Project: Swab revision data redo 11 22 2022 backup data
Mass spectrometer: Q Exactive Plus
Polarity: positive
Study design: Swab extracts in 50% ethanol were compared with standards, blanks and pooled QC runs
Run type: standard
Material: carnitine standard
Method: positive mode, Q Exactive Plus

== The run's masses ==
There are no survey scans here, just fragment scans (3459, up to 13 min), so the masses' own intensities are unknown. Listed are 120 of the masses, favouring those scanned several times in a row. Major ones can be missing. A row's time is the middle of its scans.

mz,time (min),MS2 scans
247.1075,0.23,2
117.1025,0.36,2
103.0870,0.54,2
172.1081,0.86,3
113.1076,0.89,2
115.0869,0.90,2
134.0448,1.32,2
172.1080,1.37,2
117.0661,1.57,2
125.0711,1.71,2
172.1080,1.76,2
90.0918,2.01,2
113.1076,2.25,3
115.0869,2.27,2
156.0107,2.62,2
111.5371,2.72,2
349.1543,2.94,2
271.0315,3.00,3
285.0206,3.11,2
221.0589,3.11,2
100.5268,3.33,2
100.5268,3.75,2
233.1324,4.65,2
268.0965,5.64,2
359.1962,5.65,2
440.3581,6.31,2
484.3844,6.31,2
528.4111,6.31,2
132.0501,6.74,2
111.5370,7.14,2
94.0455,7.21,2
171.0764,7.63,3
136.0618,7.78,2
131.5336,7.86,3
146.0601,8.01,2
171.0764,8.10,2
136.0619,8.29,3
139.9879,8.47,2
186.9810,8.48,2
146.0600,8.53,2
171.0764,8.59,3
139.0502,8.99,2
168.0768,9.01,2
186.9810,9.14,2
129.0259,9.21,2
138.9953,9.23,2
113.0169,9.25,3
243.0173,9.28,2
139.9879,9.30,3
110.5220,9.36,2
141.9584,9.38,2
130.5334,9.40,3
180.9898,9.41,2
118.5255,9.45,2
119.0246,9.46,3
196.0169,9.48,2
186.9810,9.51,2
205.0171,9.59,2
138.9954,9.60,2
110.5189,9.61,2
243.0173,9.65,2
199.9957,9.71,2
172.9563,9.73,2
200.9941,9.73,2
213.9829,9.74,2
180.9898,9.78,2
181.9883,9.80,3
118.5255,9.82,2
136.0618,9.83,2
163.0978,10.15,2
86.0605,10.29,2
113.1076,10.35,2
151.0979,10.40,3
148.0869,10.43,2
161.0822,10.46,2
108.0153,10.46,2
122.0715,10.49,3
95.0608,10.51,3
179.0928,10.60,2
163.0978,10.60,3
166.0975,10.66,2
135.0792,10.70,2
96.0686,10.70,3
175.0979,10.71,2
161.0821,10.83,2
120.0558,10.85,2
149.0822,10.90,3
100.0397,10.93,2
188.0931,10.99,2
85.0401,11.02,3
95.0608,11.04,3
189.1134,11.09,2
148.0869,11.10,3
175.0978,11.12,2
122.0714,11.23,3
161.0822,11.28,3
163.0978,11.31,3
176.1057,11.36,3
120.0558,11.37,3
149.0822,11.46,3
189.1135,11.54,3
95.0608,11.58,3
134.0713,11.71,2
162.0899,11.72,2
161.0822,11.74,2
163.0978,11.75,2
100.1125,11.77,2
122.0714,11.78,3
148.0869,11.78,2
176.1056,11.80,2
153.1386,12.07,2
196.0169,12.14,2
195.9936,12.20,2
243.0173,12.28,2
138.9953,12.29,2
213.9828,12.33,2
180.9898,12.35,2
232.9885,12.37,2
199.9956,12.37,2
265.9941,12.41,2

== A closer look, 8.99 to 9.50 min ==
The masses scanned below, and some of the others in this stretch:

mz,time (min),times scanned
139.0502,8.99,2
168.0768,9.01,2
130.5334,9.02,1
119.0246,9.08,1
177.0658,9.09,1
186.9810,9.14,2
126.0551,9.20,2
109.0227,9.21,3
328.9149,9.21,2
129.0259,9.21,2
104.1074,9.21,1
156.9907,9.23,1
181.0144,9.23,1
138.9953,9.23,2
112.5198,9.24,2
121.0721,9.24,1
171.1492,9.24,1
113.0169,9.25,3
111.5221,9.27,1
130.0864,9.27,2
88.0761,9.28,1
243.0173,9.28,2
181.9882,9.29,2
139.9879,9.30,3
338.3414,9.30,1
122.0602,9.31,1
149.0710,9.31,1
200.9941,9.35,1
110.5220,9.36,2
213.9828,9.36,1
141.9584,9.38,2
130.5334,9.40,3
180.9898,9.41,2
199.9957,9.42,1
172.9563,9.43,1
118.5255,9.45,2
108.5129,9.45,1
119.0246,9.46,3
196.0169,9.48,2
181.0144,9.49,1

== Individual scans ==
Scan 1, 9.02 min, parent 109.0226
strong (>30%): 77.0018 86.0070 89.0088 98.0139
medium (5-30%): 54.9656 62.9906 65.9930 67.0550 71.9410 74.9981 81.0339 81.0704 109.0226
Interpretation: No confident formula. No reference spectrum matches.

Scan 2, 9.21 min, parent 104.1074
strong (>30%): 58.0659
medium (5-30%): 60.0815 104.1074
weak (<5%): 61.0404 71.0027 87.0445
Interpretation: The ion is C5H14NO+. Confidence 1.00. Class: Organonitrogen compounds.
Peak formulas, by exact mass: 58.0659 C3H8N+ (C2H6O lost); 60.0815 C3H10N+ (C2H4O lost); 104.1074 precursor

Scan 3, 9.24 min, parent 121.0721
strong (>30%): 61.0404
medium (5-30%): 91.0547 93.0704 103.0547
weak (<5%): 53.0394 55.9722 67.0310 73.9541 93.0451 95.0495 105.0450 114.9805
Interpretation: Best ion formula, uncertain: C2H9N4O2+. Confidence 0.64.

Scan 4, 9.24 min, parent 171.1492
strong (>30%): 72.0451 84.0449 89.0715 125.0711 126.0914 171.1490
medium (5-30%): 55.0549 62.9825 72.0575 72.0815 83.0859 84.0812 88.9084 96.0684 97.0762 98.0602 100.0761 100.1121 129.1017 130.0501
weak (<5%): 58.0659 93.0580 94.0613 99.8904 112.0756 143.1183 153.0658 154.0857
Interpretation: Likely formula C9H18N2O ([M+H]+, ion C9H19N2O+). Confidence 0.82.
Peak formulas, by exact mass: 55.0549 C4H7+; 58.0659 C3H8N+; 72.0451 C3H6NO+ (C6H13N lost); 72.0815 C4H10N+ (C5H9NO lost); 83.0859 C6H11+ (C3H8N2O lost); 84.0449 C4H6NO+ (C5H13N lost); 84.0812 C5H10N+ (C4H9NO lost); 89.0715 C3H9N2O+ (C6H10 lost); 97.0762 C5H9N2+ (C4H10O lost); 98.0602 C5H8NO+ (C4H11N lost); 100.0761 C5H10NO+ (C4H9N lost); 100.1121 C6H14N+ (C3H5NO lost); 126.0914 C7H12NO+ (C2H7N lost); 129.1017 C6H13N2O+ (C3H6 lost); 143.1183 C7H15N2O+ (C2H4 lost); 171.1490 precursor

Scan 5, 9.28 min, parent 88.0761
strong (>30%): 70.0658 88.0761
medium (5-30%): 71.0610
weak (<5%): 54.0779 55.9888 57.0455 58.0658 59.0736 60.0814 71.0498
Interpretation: Likely formula C4H9NO ([M+H]+, ion C4H10NO+). Confidence 0.78.
Peak formulas, by exact mass: 70.0658 C4H8N+ (H2O lost); 71.0498 C4H7O+ (NH3 lost); 88.0761 precursor
Chance of each structure for C4H9NO [M+H]+: 2-methylazetidin-2-ol, CC1(O)CCN1: 7%; 3-aminobut-3-en-2-ol, C=C(N)C(C)O: 5%; 1-imino-2-methylpropan-2-ol, CC(C)(O)C=N: 3%; something else: 85%

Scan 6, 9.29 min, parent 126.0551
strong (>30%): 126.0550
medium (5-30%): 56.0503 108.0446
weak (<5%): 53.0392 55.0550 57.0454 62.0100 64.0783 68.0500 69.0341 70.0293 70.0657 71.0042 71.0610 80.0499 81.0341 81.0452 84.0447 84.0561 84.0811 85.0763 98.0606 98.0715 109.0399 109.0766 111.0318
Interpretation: Likely formula C6H7NO2 ([M+H]+, ion C6H8NO2+). Confidence 0.90.
Peak formulas, by exact mass: 53.0392 C4H5+ (C2H3NO2 lost); 55.0550 C4H7+ (C2HNO2 lost); 56.0503 C3H6N+ (C3H2O2 lost); 68.0500 C4H6N+ (C2H2O2 lost); 69.0341 C4H5O+ (C2H3NO lost); 70.0293 C3H4NO+ (C3H4O lost); 70.0657 C4H8N+ (C2O2 lost); 80.0499 C5H6N+ (CH2O2 lost); 81.0341 C5H5O+ (CH3NO lost); 84.0447 C4H6NO+ (C2H2O lost); 98.0606 C5H8NO+ (CO lost); 108.0446 C6H6NO+ (H2O lost); 126.0550 precursor

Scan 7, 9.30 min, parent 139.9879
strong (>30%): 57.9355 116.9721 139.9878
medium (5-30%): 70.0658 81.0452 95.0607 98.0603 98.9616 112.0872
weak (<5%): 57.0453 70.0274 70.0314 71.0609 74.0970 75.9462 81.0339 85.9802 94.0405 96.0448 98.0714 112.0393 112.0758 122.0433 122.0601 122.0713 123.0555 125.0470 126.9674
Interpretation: No confident formula. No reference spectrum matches.

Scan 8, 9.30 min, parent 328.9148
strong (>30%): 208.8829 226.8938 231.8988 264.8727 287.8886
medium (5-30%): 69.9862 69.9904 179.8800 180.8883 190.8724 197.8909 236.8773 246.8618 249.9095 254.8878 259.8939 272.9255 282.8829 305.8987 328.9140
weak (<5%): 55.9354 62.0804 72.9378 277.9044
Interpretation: Likely inorganic or metal-containing ion. Confidence 0.80.

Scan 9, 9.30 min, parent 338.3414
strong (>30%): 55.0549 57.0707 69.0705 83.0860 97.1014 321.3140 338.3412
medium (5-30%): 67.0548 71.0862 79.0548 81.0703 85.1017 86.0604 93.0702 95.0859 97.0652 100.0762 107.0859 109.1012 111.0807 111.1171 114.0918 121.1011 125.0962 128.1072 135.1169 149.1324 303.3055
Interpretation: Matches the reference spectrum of FA 22:1 amide: C22H43NO, ion [M+H]+. The chain is known only by its carbons and double bonds. Belongs to fatty acid amide.
Peak formulas, by exact mass: 55.0549 C4H7+; 57.0707 C4H9+; 67.0548 C5H7+; 69.0705 C5H9+; 71.0862 C5H11+; 79.0548 C6H7+; 81.0703 C6H9+; 83.0860 C6H11+; 85.1017 C6H13+; 86.0604 C4H8NO+; 93.0702 C7H9+; 95.0859 C7H11+; 97.0652 C6H9O+; 97.1014 C7H13+; 100.0762 C5H10NO+; 107.0859 C8H11+; 109.1012 C8H13+; 111.0807 C7H11O+; 111.1171 C8H15+; 114.0918 C6H12NO+; 121.1011 C9H13+; 125.0962 C8H13O+; 128.1072 C7H14NO+; 135.1169 C10H15+; 149.1324 C11H17+; 303.3055 C22H39+ (H2O + NH3 lost); 321.3140 C22H41O+ (NH3 lost); 338.3412 precursor

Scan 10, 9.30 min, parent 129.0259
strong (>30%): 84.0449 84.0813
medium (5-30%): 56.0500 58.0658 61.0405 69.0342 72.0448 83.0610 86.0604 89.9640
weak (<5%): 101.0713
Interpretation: Low-mass fragments fit 84.0449 C4H6NO+, 69.0342 C4H5O+, 56.0500 C3H6N+. Commonly read as 84.0449 (glutamate or glutamine fragment), though other structures fit. No confident formula. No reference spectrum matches.

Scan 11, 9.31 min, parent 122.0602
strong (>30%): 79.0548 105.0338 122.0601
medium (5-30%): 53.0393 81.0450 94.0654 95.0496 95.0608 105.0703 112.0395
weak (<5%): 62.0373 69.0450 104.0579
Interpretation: The ion is C7H8NO+. Confidence 1.00. Class: Benzene and substituted derivatives.
Peak formulas, by exact mass: 53.0393 C4H5+ (C3H3NO lost); 79.0548 C6H7+ (HNCO lost); 94.0654 C6H8N+ (CO lost); 95.0496 C6H7O+ (HCN lost); 105.0338 C7H5O+ (NH3 lost); 122.0601 precursor

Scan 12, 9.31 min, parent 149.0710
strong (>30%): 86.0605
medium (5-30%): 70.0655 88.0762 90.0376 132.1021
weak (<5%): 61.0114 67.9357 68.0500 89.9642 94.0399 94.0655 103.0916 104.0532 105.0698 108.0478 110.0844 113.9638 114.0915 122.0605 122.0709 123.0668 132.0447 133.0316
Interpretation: Likely formula C8H8N2O ([M+H]+, ion C8H9N2O+).

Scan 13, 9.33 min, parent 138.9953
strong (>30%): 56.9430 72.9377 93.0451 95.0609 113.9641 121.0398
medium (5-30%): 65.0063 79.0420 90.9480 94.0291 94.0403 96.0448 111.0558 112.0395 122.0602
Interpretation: No confident formula. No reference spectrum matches.

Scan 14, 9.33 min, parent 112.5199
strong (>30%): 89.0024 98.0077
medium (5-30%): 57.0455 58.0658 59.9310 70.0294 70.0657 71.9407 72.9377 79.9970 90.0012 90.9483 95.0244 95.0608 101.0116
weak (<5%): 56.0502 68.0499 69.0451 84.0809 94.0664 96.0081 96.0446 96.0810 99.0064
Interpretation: No confident formula. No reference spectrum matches.

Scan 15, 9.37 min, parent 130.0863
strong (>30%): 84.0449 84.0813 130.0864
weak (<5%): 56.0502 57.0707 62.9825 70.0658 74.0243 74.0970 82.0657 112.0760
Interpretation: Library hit: Pipecolic acid; C6H11NO2; [M+H]+; O=C(O)C1CCCCN1. Belongs to Organic acids and derivatives > Carboxylic acids and derivatives.
Peak formulas, by exact mass: 56.0502 C3H6N+ (C3H6O2 lost); 57.0707 C4H9+ (C2H3NO2 lost); 74.0970 C4H12N+ (C2O2 lost); 84.0449 C4H6NO+ (C2H6O lost); 84.0813 C5H10N+ tetrahydropyridinium (piperidine type); 130.0864 precursor

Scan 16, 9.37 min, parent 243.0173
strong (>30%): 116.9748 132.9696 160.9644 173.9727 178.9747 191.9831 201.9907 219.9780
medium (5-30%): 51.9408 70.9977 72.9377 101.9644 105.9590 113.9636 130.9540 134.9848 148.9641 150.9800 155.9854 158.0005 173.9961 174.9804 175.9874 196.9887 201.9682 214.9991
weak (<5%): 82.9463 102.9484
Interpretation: Likely inorganic or metal-containing ion. Confidence 0.80.

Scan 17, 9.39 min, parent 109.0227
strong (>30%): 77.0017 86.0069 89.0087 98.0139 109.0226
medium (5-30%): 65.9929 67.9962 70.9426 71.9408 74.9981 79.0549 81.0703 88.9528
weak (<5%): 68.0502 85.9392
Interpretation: No confident formula. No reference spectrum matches.

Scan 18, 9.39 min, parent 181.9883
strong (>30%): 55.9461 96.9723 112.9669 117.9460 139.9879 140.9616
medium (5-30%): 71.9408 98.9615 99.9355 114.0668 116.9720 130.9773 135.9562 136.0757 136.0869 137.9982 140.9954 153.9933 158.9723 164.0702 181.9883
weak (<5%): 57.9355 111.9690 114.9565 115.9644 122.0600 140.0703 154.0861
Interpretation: Likely inorganic or metal-containing ion. Confidence 0.80.

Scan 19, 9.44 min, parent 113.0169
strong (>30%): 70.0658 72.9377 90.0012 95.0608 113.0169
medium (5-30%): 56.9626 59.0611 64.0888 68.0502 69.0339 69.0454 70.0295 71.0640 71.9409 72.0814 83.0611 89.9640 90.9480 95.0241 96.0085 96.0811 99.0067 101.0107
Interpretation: No confident formula. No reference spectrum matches.

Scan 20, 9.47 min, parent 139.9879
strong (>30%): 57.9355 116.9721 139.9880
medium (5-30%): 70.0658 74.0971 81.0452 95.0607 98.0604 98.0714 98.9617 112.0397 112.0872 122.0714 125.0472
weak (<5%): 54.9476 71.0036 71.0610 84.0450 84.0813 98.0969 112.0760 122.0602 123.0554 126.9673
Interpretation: No confident formula. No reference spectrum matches.

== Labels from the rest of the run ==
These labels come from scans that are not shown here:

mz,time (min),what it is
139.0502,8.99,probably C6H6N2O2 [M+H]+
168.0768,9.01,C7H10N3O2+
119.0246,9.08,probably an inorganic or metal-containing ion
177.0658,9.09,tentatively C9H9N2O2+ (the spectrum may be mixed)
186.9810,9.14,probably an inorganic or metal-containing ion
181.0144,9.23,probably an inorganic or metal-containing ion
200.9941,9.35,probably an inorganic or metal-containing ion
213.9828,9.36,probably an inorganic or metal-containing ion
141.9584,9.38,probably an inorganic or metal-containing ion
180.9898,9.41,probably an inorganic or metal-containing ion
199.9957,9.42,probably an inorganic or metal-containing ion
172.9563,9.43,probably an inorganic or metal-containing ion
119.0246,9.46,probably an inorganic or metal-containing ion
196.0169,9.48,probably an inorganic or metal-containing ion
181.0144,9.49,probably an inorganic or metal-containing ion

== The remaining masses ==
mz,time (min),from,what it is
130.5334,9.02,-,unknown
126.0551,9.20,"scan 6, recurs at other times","probably C6H7NO2 [M+H]+ (perhaps background, or a peak's tail)"
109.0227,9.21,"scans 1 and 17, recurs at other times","unknown (perhaps background, or a peak's tail)"
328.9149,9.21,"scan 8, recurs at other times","probably an inorganic or metal-containing ion (perhaps background, or a peak's tail)"
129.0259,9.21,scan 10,unknown
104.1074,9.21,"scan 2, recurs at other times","C5H14NO+ (perhaps background, or a peak's tail)"
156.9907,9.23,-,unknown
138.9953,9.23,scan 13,unknown
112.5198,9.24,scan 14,unknown
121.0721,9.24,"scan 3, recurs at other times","tentatively C2H9N4O2+ (perhaps background, or a peak's tail)"
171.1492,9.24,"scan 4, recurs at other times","probably C9H18N2O [M+H]+ (perhaps background, or a peak's tail)"
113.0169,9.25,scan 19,unknown
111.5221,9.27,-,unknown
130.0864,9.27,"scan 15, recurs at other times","putatively Pipecolic acid, C6H11NO2 [M+H]+ (perhaps background, or a peak's tail)"
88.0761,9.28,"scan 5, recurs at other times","probably C4H9NO [M+H]+ (perhaps background, or a peak's tail)"
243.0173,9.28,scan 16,probably an inorganic or metal-containing ion
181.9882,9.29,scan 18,probably an inorganic or metal-containing ion
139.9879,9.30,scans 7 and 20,unknown
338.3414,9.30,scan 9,"putatively FA 22:1 amide, C22H43NO [M+H]+, usually a lab contaminant"
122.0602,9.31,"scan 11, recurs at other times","C7H8NO+ (perhaps background, or a peak's tail)"
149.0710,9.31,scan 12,probably C8H8N2O [M+H]+
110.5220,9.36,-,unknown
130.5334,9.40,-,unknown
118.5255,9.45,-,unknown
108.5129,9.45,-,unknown